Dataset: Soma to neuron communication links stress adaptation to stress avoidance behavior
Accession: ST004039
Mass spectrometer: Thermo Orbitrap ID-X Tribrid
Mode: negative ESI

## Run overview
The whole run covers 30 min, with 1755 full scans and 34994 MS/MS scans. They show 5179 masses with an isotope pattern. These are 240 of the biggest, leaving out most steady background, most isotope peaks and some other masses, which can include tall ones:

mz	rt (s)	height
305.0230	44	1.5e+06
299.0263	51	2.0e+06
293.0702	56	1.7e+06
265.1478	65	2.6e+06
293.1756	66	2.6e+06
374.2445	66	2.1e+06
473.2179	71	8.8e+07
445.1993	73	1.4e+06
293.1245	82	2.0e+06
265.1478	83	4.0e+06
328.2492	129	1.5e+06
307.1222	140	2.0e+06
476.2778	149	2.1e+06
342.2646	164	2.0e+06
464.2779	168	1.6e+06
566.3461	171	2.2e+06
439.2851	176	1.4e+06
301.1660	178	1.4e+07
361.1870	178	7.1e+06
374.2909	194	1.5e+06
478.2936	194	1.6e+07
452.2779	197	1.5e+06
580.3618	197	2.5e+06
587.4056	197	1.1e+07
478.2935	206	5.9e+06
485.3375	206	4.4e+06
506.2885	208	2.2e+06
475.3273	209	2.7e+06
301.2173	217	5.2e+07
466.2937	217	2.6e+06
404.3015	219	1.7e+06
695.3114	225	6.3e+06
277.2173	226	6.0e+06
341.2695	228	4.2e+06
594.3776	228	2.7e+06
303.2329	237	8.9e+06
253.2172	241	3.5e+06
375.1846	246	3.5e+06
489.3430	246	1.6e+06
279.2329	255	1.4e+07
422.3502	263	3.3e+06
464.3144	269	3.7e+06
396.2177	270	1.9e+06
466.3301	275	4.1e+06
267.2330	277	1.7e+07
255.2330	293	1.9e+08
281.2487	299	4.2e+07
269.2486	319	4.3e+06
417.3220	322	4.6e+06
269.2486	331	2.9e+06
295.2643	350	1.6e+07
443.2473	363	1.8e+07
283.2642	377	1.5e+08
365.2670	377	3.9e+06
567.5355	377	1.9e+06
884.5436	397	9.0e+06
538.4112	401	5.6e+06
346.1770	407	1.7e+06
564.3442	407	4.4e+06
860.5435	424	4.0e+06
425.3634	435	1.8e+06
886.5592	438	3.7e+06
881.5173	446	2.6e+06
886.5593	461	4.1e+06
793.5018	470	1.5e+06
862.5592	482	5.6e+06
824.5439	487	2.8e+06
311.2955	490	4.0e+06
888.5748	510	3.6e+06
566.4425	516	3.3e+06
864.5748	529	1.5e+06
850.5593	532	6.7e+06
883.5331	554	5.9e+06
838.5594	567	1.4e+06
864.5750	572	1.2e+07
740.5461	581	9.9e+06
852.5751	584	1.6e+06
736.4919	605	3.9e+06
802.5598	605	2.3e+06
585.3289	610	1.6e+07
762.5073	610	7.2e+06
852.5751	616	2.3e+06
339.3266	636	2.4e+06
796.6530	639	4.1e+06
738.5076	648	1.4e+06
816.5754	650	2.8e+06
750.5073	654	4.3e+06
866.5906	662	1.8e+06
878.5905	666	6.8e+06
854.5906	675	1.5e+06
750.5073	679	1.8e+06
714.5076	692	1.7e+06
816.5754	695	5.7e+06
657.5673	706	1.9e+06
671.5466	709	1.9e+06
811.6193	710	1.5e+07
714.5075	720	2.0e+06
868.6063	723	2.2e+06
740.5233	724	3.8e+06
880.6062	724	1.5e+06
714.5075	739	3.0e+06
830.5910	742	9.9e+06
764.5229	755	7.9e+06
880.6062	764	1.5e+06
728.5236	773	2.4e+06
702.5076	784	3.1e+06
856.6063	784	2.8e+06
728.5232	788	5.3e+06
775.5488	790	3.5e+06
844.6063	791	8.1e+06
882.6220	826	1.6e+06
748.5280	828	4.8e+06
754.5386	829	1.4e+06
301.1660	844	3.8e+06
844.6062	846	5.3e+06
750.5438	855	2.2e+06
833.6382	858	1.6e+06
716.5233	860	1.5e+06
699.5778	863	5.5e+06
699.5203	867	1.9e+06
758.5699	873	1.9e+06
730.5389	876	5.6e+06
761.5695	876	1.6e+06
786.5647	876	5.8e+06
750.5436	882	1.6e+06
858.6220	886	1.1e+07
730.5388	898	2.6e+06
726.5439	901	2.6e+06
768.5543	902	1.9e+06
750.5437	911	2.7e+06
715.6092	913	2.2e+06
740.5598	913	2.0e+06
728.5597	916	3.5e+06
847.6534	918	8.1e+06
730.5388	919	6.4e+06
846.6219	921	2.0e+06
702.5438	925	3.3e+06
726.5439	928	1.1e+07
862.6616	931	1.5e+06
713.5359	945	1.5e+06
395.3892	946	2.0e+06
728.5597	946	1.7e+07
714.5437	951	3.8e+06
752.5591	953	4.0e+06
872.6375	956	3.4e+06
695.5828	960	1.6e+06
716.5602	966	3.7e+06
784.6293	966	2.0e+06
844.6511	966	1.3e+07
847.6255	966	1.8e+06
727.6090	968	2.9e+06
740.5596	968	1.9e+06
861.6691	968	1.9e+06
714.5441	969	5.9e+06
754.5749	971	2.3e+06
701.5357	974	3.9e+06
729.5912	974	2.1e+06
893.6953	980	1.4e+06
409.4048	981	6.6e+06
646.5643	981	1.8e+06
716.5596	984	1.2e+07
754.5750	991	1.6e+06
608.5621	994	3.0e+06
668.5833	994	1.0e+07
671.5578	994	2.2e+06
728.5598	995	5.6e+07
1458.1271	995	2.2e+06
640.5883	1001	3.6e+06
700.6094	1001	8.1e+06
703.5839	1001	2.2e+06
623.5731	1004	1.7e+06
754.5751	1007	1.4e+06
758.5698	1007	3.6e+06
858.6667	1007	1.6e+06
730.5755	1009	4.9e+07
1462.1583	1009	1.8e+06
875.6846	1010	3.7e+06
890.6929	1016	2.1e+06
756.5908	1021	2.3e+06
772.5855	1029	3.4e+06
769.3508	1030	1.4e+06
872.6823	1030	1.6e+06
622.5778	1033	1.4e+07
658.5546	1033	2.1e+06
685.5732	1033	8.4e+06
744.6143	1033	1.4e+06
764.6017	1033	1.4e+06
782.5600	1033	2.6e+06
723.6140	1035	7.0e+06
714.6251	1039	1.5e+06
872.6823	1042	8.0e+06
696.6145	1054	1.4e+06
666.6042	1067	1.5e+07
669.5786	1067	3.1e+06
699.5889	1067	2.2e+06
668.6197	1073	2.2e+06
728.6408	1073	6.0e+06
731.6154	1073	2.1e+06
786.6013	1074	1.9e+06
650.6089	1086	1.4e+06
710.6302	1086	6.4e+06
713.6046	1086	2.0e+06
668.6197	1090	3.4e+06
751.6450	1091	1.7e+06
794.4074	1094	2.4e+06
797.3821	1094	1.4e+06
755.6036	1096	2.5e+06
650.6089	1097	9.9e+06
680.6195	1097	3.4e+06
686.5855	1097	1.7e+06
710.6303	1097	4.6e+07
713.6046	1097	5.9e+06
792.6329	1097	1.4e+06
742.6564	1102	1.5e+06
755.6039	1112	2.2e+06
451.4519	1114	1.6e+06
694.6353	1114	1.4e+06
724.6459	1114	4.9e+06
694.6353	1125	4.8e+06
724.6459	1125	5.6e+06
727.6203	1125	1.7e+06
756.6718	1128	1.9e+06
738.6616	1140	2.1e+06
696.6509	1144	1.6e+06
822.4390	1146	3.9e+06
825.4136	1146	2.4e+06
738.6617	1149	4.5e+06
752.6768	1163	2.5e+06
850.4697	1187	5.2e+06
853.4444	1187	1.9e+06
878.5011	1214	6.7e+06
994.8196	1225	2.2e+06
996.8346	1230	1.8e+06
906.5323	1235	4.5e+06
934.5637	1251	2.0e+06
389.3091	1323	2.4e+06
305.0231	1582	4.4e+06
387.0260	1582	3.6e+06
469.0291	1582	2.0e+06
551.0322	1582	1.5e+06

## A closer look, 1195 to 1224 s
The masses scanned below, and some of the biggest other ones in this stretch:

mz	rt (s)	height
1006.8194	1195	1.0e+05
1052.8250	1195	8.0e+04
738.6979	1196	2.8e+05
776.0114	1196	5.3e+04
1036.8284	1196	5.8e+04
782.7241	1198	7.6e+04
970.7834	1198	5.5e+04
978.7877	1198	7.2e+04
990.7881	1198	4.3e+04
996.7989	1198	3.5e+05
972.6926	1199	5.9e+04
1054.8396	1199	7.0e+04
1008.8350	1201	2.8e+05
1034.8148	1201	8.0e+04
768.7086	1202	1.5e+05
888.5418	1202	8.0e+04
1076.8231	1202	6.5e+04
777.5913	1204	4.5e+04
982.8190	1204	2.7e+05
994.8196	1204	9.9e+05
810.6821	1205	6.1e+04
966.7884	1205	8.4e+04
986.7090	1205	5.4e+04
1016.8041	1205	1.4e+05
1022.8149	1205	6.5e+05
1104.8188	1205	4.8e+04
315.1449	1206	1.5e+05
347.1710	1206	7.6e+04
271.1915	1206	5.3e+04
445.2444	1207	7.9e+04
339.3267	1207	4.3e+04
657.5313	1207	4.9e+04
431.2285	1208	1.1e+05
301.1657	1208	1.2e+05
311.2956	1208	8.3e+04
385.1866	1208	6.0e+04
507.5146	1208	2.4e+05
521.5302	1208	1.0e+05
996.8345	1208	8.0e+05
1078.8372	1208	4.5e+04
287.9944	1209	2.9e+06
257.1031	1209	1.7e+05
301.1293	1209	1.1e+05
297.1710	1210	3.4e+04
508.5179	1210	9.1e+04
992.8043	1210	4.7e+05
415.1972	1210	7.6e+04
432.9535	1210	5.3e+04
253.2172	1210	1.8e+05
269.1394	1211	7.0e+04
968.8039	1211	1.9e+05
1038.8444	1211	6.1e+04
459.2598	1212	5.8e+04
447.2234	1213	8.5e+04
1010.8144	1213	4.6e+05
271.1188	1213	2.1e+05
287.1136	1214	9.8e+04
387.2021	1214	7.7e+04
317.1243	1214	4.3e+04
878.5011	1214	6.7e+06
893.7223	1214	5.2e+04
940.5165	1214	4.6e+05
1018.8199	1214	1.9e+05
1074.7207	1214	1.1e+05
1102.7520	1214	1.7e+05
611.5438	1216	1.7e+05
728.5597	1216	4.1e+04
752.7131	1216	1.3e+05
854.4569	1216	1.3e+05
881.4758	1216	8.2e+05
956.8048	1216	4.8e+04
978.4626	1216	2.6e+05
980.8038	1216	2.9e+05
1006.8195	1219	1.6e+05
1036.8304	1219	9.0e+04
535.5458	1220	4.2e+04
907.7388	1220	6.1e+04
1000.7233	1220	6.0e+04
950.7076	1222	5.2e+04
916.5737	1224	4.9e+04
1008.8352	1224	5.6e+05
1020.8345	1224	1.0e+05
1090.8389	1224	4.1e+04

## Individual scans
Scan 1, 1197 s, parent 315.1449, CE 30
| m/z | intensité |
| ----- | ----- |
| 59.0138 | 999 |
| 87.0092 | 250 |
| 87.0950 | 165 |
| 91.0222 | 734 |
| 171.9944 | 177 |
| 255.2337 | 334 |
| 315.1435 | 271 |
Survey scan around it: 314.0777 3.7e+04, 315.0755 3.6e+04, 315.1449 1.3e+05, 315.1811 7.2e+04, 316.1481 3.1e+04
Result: Composition C15H23O7-; not identified further. A better scan would help confirm this. The spectrum may be mixed.

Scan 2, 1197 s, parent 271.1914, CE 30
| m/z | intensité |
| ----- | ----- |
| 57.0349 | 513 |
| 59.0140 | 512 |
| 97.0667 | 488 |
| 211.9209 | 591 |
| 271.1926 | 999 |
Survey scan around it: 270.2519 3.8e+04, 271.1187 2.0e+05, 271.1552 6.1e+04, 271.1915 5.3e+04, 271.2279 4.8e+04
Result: Composition C15H27O4-; not identified further. A better scan would help confirm this. The spectrum may be mixed.
Annotated peaks:
- 271.1926 = precursor
- 97.0667 = C6H9O-
- 59.0140 = C2H3O2-
- 57.0349 = C3H5O-

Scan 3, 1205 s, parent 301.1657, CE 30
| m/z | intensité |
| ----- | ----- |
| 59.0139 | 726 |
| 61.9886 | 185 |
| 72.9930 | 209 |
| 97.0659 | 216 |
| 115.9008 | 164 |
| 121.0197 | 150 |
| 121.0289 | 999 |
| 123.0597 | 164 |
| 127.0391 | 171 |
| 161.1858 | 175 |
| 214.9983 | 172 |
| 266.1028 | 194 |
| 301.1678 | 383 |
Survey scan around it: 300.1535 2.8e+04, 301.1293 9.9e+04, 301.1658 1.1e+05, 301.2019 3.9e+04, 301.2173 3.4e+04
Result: Composition C15H25O6-; not identified further. A better scan would help confirm this. The spectrum may be mixed.
Annotated peaks:
- 301.1678 = precursor
- 127.0391 = C6H7O3-
- 121.0289 = C7H5O2-
- 97.0659 = C6H9O-
- 72.9930 = C2HO3-
- 59.0139 = C2H3O2-

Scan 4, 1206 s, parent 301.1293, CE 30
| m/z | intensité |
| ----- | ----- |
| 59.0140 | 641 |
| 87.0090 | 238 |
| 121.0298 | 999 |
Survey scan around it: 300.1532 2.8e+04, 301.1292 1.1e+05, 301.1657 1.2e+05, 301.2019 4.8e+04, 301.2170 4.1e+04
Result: Tentative composition C14H21O7-. The spectrum may be mixed.
Annotated peaks:
- 121.0298 = C7H5O2-
- 87.0090 = C3H3O3-
- 59.0140 = C2H3O2-

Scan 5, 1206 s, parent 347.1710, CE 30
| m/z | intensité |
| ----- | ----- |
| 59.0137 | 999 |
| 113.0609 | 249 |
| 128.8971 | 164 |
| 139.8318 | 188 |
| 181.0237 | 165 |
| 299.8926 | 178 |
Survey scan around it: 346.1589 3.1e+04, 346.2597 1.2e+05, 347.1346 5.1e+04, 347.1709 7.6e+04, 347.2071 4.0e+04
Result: Tentative composition C16H27O8-. The spectrum may be mixed.
Annotated peaks:
- 113.0609 = C6H9O2-
- 59.0137 = C2H3O2-

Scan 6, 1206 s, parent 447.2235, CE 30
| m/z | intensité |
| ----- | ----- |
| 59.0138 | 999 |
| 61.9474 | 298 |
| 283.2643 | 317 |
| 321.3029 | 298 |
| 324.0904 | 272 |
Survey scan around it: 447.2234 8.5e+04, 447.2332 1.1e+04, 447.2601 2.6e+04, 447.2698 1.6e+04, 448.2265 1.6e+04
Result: Tentative composition C21H35O10-. A better scan would help confirm this.
Annotated peaks:
- 59.0138 = C2H3O2-

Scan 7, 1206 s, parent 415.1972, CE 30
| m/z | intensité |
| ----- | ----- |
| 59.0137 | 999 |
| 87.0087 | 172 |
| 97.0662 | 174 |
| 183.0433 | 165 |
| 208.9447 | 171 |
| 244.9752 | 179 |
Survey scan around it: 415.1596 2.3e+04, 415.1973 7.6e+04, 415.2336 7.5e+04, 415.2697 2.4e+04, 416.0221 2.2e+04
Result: Tentative composition C20H31O9-. The spectrum may be mixed.
Annotated peaks:
- 97.0662 = C6H9O-
- 87.0087 = C3H3O3-
- 59.0137 = C2H3O2-

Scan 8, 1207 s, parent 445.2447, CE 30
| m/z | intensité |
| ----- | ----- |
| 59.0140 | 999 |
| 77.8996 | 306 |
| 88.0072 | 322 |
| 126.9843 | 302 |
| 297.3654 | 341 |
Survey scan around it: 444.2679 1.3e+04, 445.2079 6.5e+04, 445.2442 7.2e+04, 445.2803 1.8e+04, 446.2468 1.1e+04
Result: Tentative composition C22H37O9-. Another ion of the same compound would help confirm this. Much of the strong signal is not assigned to this ion. The spectrum may be mixed.

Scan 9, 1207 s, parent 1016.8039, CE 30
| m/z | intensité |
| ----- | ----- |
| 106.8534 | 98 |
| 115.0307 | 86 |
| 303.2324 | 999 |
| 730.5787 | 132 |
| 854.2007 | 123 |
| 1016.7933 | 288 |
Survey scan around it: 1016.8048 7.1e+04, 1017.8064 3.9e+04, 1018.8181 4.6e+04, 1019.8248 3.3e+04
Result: Likely formula C61H112NO8P ([M-H]-, ion C61H111NO8P-). Class: Glycerophospholipids.
Annotated peaks:
- 303.2324 = C20H31O2-
Possible structures for C61H112NO8P [M-H]- (probability):
- CCC=CCC=CCC=CCC=CCCCCCCC(=O)OC(COC=CCCCCCCCCCCCCCCCCCCCC)COP(=O)(O)OCCNC(=O)CCCCCCCCCCCCC 0.05
- CCC=CCC=CCC=CCC=CCCCCCCC(=O)OC(COC=CCCCCCCCCCCCCCCCCCCCCCCCC)COP(=O)(O)OCCNC(=O)CCCCCCCCC 0.04
- CCC=CCC=CCC=CCC=CCCCCCCC(=O)OC(COC=CCCCCCCCCCCCCCCCC)COP(=O)(O)OCCNC(=O)CCCCCCCCCCCCCCCCC 0.04
- CCC=CCC=CCC=CCC=CCCCCCCC(=O)OC(COC=CCCCCCCCCCCCCCCCCCCCCCC)COP(=O)(O)OCCNC(=O)CCCCCCCCCCC 0.04
- CCC=CCC=CCC=CCC=CCCCCCCC(=O)OC(COC=CCCCCCCCCCCCCCCCCCCCCCCCCCCCC)COP(=O)(O)OCCNC(=O)CCCCC 0.04
- none of these 0.79

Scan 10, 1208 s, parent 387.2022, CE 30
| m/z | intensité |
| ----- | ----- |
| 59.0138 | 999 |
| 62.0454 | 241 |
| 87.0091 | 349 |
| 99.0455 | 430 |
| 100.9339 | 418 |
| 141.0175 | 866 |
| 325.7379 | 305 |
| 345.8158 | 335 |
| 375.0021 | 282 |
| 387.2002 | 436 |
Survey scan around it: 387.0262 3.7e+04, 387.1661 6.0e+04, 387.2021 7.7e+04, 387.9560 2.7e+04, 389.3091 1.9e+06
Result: Tentative composition C19H31O8-. A better scan would help confirm this. Much of the strong signal is not assigned to this ion. The spectrum may be mixed.

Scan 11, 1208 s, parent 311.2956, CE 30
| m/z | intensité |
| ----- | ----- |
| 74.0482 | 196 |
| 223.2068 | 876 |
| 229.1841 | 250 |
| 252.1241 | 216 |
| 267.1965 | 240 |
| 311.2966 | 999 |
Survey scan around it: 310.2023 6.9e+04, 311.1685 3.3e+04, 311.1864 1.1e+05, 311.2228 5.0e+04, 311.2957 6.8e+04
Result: Tentative composition C20H39O2-. The spectrum may be mixed.

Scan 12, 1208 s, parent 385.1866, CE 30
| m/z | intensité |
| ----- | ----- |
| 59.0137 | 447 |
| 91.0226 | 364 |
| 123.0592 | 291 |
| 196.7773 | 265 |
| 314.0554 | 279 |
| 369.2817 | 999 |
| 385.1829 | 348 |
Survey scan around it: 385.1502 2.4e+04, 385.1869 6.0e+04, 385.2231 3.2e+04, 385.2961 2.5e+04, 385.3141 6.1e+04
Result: Tentative composition C19H29O8-. Another ion of the same compound would help confirm this. Much of the strong signal is not assigned to this ion. The spectrum may be mixed.

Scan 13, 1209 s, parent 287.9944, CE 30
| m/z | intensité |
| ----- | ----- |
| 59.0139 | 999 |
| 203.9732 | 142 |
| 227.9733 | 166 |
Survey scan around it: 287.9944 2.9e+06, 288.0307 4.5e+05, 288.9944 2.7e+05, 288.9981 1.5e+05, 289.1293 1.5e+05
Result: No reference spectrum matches. Candidate ion formulas, none certain: C8H8N3O5P2-, score 0.71. Top candidate: [M-H]- of C8H9N3O5P2. If C8H8N3O5P2-: fragment formulas: 227.9733 C6H4N3O3P2-, 203.9732 C4H4N3O3P2-, 59.0139 C2H3O2-. Neutral losses: C2H4O2 to 227.9733.

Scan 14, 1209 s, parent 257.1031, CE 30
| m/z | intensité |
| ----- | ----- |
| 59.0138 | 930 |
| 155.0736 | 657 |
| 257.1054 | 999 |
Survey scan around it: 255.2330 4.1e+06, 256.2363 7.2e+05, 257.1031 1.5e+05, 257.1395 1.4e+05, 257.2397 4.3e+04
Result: Composition C12H17O6-; not identified further. A better scan would help confirm this. The spectrum may be mixed.
Annotated peaks:
- 257.1054 = precursor
- 59.0138 = C2H3O2-

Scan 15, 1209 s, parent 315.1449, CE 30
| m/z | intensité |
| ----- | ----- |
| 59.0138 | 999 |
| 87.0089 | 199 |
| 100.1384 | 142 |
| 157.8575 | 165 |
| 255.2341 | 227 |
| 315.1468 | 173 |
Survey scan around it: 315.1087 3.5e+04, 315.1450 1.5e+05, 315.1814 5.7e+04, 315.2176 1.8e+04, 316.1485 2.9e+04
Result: Composition C15H23O7-; not identified further. A better scan would help confirm this.
Annotated peaks:
- 315.1468 = precursor
- 87.0089 = C3H3O3-
- 59.0138 = C2H3O2-

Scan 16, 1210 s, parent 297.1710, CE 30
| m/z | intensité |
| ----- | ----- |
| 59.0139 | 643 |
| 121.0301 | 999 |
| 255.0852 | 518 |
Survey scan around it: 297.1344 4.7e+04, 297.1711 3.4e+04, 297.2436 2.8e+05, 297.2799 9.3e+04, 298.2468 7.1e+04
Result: Tentative composition C16H25O5-. Another ion of the same compound would help confirm this. The spectrum may be mixed.
Annotated peaks:
- 121.0301 = C7H5O2-
- 59.0139 = C2H3O2-

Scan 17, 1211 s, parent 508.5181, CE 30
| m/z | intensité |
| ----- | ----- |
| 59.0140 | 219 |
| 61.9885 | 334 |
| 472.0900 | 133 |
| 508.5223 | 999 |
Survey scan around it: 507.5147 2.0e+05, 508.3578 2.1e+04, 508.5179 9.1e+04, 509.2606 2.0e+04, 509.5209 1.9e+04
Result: Composition C34H67O2-; not identified further. The selected precursor is its M+1 isotope peak.

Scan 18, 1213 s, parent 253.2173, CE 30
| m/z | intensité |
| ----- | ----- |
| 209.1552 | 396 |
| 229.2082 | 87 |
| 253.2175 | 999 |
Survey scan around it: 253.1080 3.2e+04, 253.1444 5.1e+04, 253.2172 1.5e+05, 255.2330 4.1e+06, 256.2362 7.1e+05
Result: Composition C16H29O2-; not identified further. A better scan would help confirm this.
Annotated peaks:
- 253.2175 = precursor
- 209.1552 = C13H21O2- (C3H8 lost)

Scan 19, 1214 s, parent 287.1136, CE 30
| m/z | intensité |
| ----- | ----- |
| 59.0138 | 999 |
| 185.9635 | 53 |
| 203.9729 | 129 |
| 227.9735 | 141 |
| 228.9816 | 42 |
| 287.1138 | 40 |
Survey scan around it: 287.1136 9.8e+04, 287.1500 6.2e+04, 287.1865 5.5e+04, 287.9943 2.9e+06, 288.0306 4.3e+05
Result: Tentative composition C13H19O7-. The spectrum may be mixed.
Annotated peaks:
- 287.1138 = precursor
- 59.0138 = C2H3O2-

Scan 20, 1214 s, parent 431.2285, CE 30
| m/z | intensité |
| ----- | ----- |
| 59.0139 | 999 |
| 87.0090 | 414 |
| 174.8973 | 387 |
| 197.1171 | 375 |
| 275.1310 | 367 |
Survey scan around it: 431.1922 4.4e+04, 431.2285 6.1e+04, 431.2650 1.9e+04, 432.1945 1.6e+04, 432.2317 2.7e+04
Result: Composition C21H35O9-; not identified further. A better scan would help confirm this. The spectrum may be mixed.
Annotated peaks:
- 87.0090 = C3H3O3-
- 59.0139 = C2H3O2-

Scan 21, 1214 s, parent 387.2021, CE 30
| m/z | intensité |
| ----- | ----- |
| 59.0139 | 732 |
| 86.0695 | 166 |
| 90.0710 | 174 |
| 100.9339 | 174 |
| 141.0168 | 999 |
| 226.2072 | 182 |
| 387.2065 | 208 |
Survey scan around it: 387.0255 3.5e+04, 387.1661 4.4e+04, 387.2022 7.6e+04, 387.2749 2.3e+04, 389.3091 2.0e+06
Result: Tentative composition C19H31O8-. A better scan would help confirm this. Much of the strong signal is not assigned to this ion. The spectrum may be mixed.

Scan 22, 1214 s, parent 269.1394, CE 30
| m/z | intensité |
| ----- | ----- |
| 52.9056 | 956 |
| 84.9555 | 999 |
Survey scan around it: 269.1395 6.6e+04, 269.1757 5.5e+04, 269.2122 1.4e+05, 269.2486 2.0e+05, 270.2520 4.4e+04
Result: Tentative composition C14H21O5-. A better scan would help confirm this. The spectrum may be mixed.

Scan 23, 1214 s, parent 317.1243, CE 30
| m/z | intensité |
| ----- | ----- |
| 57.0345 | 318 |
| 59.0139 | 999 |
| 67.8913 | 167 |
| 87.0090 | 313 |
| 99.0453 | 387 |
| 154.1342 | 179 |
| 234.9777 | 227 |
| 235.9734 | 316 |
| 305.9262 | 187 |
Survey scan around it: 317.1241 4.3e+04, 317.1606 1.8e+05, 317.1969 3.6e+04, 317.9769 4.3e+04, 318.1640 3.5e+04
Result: Composition C14H21O8-; not identified further. A better scan would help confirm this. The spectrum may be mixed.
Annotated peaks:
- 99.0453 = C5H7O2-
- 87.0090 = C3H3O3-
- 59.0139 = C2H3O2-
- 57.0345 = C3H5O-

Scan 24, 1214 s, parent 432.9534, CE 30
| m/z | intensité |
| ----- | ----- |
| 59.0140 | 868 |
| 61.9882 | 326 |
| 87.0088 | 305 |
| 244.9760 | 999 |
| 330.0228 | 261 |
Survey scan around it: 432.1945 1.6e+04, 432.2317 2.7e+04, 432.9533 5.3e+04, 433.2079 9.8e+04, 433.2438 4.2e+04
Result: Likely inorganic or metal-containing ion. A better scan would help confirm this. The spectrum may be mixed.

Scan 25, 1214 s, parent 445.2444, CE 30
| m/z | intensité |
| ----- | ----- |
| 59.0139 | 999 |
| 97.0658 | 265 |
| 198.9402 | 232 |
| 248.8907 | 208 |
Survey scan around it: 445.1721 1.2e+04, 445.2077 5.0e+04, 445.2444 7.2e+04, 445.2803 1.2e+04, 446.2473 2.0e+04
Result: Tentative composition C22H37O9-. Another ion of the same compound would help confirm this. The spectrum may be mixed.
Annotated peaks:
- 97.0658 = C6H9O-
- 59.0139 = C2H3O2-

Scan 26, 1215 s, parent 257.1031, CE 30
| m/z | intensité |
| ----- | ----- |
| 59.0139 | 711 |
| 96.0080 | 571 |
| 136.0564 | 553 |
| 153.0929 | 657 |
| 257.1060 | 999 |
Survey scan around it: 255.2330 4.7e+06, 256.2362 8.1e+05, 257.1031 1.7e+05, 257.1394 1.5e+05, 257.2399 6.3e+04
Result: Tentative composition C12H17O6-. The spectrum may be mixed.
Annotated peaks:
- 257.1060 = precursor
- 153.0929 = C9H13O2-
- 59.0139 = C2H3O2-
Possible structures (probability):
- 3-(3,4-dimethoxyphenyl)propane-1,2-diol, COc1ccc(CC(O)CO)cc1OC as [M+HCOO]- 0.05
- 2-(2-acetyloxyethyl)cyclohexane-1,4-dicarboxylic acid, CC(=O)OCCC1CC(C(=O)O)CCC1C(=O)O as [M-H]- 0.04
- 3,5-diacetyloxy-4-methylcyclohexane-1-carboxylic acid, CC(=O)OC1CC(C(=O)O)CC(OC(C)=O)C1C as [M-H]- 0.04
- none of these 0.87

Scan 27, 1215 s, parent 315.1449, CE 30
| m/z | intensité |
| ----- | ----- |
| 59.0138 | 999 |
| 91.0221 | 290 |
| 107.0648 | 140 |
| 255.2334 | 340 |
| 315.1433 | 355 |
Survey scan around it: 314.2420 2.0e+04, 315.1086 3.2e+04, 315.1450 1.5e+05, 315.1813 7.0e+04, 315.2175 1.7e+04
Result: Tentative composition C15H23O7-. Another ion of the same compound would help confirm this.
Annotated peaks:
- 315.1433 = precursor
- 59.0138 = C2H3O2-

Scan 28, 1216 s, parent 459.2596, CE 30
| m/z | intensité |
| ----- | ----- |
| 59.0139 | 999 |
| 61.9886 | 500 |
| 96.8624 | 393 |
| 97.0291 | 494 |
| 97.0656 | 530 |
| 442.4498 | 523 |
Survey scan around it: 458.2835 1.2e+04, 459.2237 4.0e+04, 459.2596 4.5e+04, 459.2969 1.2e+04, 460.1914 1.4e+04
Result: Tentative composition C23H39O9-. Another ion of the same compound would help confirm this. The spectrum may be mixed.
Annotated peaks:
- 97.0656 = C6H9O-
- 97.0291 = C5H5O2-
- 59.0139 = C2H3O2-

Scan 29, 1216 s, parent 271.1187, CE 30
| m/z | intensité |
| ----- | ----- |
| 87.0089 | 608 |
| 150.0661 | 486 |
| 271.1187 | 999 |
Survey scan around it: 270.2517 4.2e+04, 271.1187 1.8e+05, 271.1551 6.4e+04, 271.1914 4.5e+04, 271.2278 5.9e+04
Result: Composition C13H19O6-; not identified further. A better scan would help confirm this. The spectrum may be mixed.
Annotated peaks:
- 271.1187 = precursor
- 87.0089 = C3H3O3-

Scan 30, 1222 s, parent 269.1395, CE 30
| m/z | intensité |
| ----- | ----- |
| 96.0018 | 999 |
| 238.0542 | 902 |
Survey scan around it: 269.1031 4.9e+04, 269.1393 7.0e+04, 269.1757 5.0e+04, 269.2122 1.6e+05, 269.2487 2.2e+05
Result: Tentative composition C14H21O5-. A better scan would help confirm this. The spectrum may be mixed.

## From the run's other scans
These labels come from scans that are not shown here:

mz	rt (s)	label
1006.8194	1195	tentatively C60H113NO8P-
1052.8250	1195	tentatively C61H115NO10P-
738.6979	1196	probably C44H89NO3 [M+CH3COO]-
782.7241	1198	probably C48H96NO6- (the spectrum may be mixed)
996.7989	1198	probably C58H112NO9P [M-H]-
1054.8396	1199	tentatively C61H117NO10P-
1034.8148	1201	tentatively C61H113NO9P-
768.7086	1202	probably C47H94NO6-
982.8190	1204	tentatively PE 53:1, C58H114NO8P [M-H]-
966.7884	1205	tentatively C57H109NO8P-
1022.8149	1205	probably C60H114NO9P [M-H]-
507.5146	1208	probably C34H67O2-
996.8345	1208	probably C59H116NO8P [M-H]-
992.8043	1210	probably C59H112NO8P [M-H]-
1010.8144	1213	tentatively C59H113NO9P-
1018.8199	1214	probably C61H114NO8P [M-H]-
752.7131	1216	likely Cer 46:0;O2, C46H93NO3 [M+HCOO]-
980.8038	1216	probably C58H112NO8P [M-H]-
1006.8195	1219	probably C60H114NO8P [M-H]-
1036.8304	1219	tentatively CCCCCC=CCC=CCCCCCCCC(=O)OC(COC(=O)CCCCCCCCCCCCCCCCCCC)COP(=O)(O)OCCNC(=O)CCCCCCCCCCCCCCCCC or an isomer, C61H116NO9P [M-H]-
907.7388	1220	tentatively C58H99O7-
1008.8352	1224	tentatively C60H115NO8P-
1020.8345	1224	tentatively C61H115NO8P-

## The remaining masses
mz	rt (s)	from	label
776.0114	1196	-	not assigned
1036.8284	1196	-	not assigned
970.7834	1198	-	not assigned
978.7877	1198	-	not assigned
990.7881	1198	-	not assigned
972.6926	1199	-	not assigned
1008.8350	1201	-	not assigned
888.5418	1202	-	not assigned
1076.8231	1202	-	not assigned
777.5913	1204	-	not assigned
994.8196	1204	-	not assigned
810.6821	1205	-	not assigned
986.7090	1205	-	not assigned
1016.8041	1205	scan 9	probably C61H112NO8P [M-H]-
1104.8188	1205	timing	probably [M-H+CH3COONa]- of the molecule that gives 1022.8149 (C60H114NO9P)
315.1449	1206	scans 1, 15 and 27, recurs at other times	probably C15H23O7- (the spectrum may be mixed) (perhaps background, or a peak's tail)
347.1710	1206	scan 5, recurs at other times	tentatively C16H27O8- (the spectrum may be mixed) (perhaps background, or a peak's tail)
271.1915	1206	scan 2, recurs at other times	probably C15H27O4- (the spectrum may be mixed) (perhaps background, or a peak's tail)
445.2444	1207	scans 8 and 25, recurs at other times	tentatively C22H37O9- (the spectrum may be mixed) (perhaps background, or a peak's tail)
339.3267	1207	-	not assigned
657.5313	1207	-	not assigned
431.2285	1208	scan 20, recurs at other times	probably C21H35O9- (the spectrum may be mixed) (perhaps background, or a peak's tail)
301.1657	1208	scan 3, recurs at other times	probably C15H25O6- (the spectrum may be mixed) (perhaps background, or a peak's tail)
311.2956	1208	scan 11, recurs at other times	tentatively C20H39O2- (the spectrum may be mixed) (perhaps background, or a peak's tail)
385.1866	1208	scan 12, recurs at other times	tentatively C19H29O8- (the spectrum may be mixed) (perhaps background, or a peak's tail)
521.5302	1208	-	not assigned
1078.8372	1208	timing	probably [M-H+CH3COONa]- of the molecule that gives 996.8345 (C59H116NO8P)
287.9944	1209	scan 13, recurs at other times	not assigned (perhaps background, or a peak's tail)
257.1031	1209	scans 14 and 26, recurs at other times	probably C12H17O6- (the spectrum may be mixed) (perhaps background, or a peak's tail)
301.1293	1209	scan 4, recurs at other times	tentatively C14H21O7- (the spectrum may be mixed) (perhaps background, or a peak's tail)
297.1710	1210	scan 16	tentatively C16H25O5- (the spectrum may be mixed)
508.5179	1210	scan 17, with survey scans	probably an isotope peak of 507.5146
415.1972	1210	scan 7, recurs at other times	tentatively C20H31O9- (the spectrum may be mixed) (perhaps background, or a peak's tail)
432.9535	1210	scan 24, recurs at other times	probably an inorganic or metal-containing ion (perhaps background, or a peak's tail)
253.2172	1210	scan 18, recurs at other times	probably C16H29O2- (perhaps background, or a peak's tail)
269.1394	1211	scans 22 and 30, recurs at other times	tentatively C14H21O5- (the spectrum may be mixed) (perhaps background, or a peak's tail)
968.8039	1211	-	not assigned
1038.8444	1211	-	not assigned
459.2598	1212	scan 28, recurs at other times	tentatively C23H39O9- (the spectrum may be mixed) (perhaps background, or a peak's tail)
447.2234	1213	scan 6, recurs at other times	tentatively C21H35O10- (perhaps background, or a peak's tail)
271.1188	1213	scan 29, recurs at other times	probably C13H19O6- (the spectrum may be mixed) (perhaps background, or a peak's tail)
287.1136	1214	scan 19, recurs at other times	tentatively C13H19O7- (the spectrum may be mixed) (perhaps background, or a peak's tail)
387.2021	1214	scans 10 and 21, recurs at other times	tentatively C19H31O8- (the spectrum may be mixed) (perhaps background, or a peak's tail)
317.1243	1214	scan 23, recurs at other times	probably C14H21O8- (the spectrum may be mixed) (perhaps background, or a peak's tail)
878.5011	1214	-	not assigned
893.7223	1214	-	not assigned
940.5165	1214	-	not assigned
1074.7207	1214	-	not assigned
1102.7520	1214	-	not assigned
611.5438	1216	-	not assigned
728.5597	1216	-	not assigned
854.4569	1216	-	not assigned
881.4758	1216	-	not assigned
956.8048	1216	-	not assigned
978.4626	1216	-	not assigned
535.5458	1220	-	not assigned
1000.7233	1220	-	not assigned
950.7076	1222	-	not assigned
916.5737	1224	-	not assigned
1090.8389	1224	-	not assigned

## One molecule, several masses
- At 1205 s, 2 masses probably come from one molecule, C60H114NO9P: 1022.8149 [M-H]- and 1104.8188 [M-H+CH3COONa]-.
- At 1208 s, 2 masses probably come from one molecule, C59H116NO8P: 996.8345 [M-H]- and 1078.8372 [M-H+CH3COONa]-.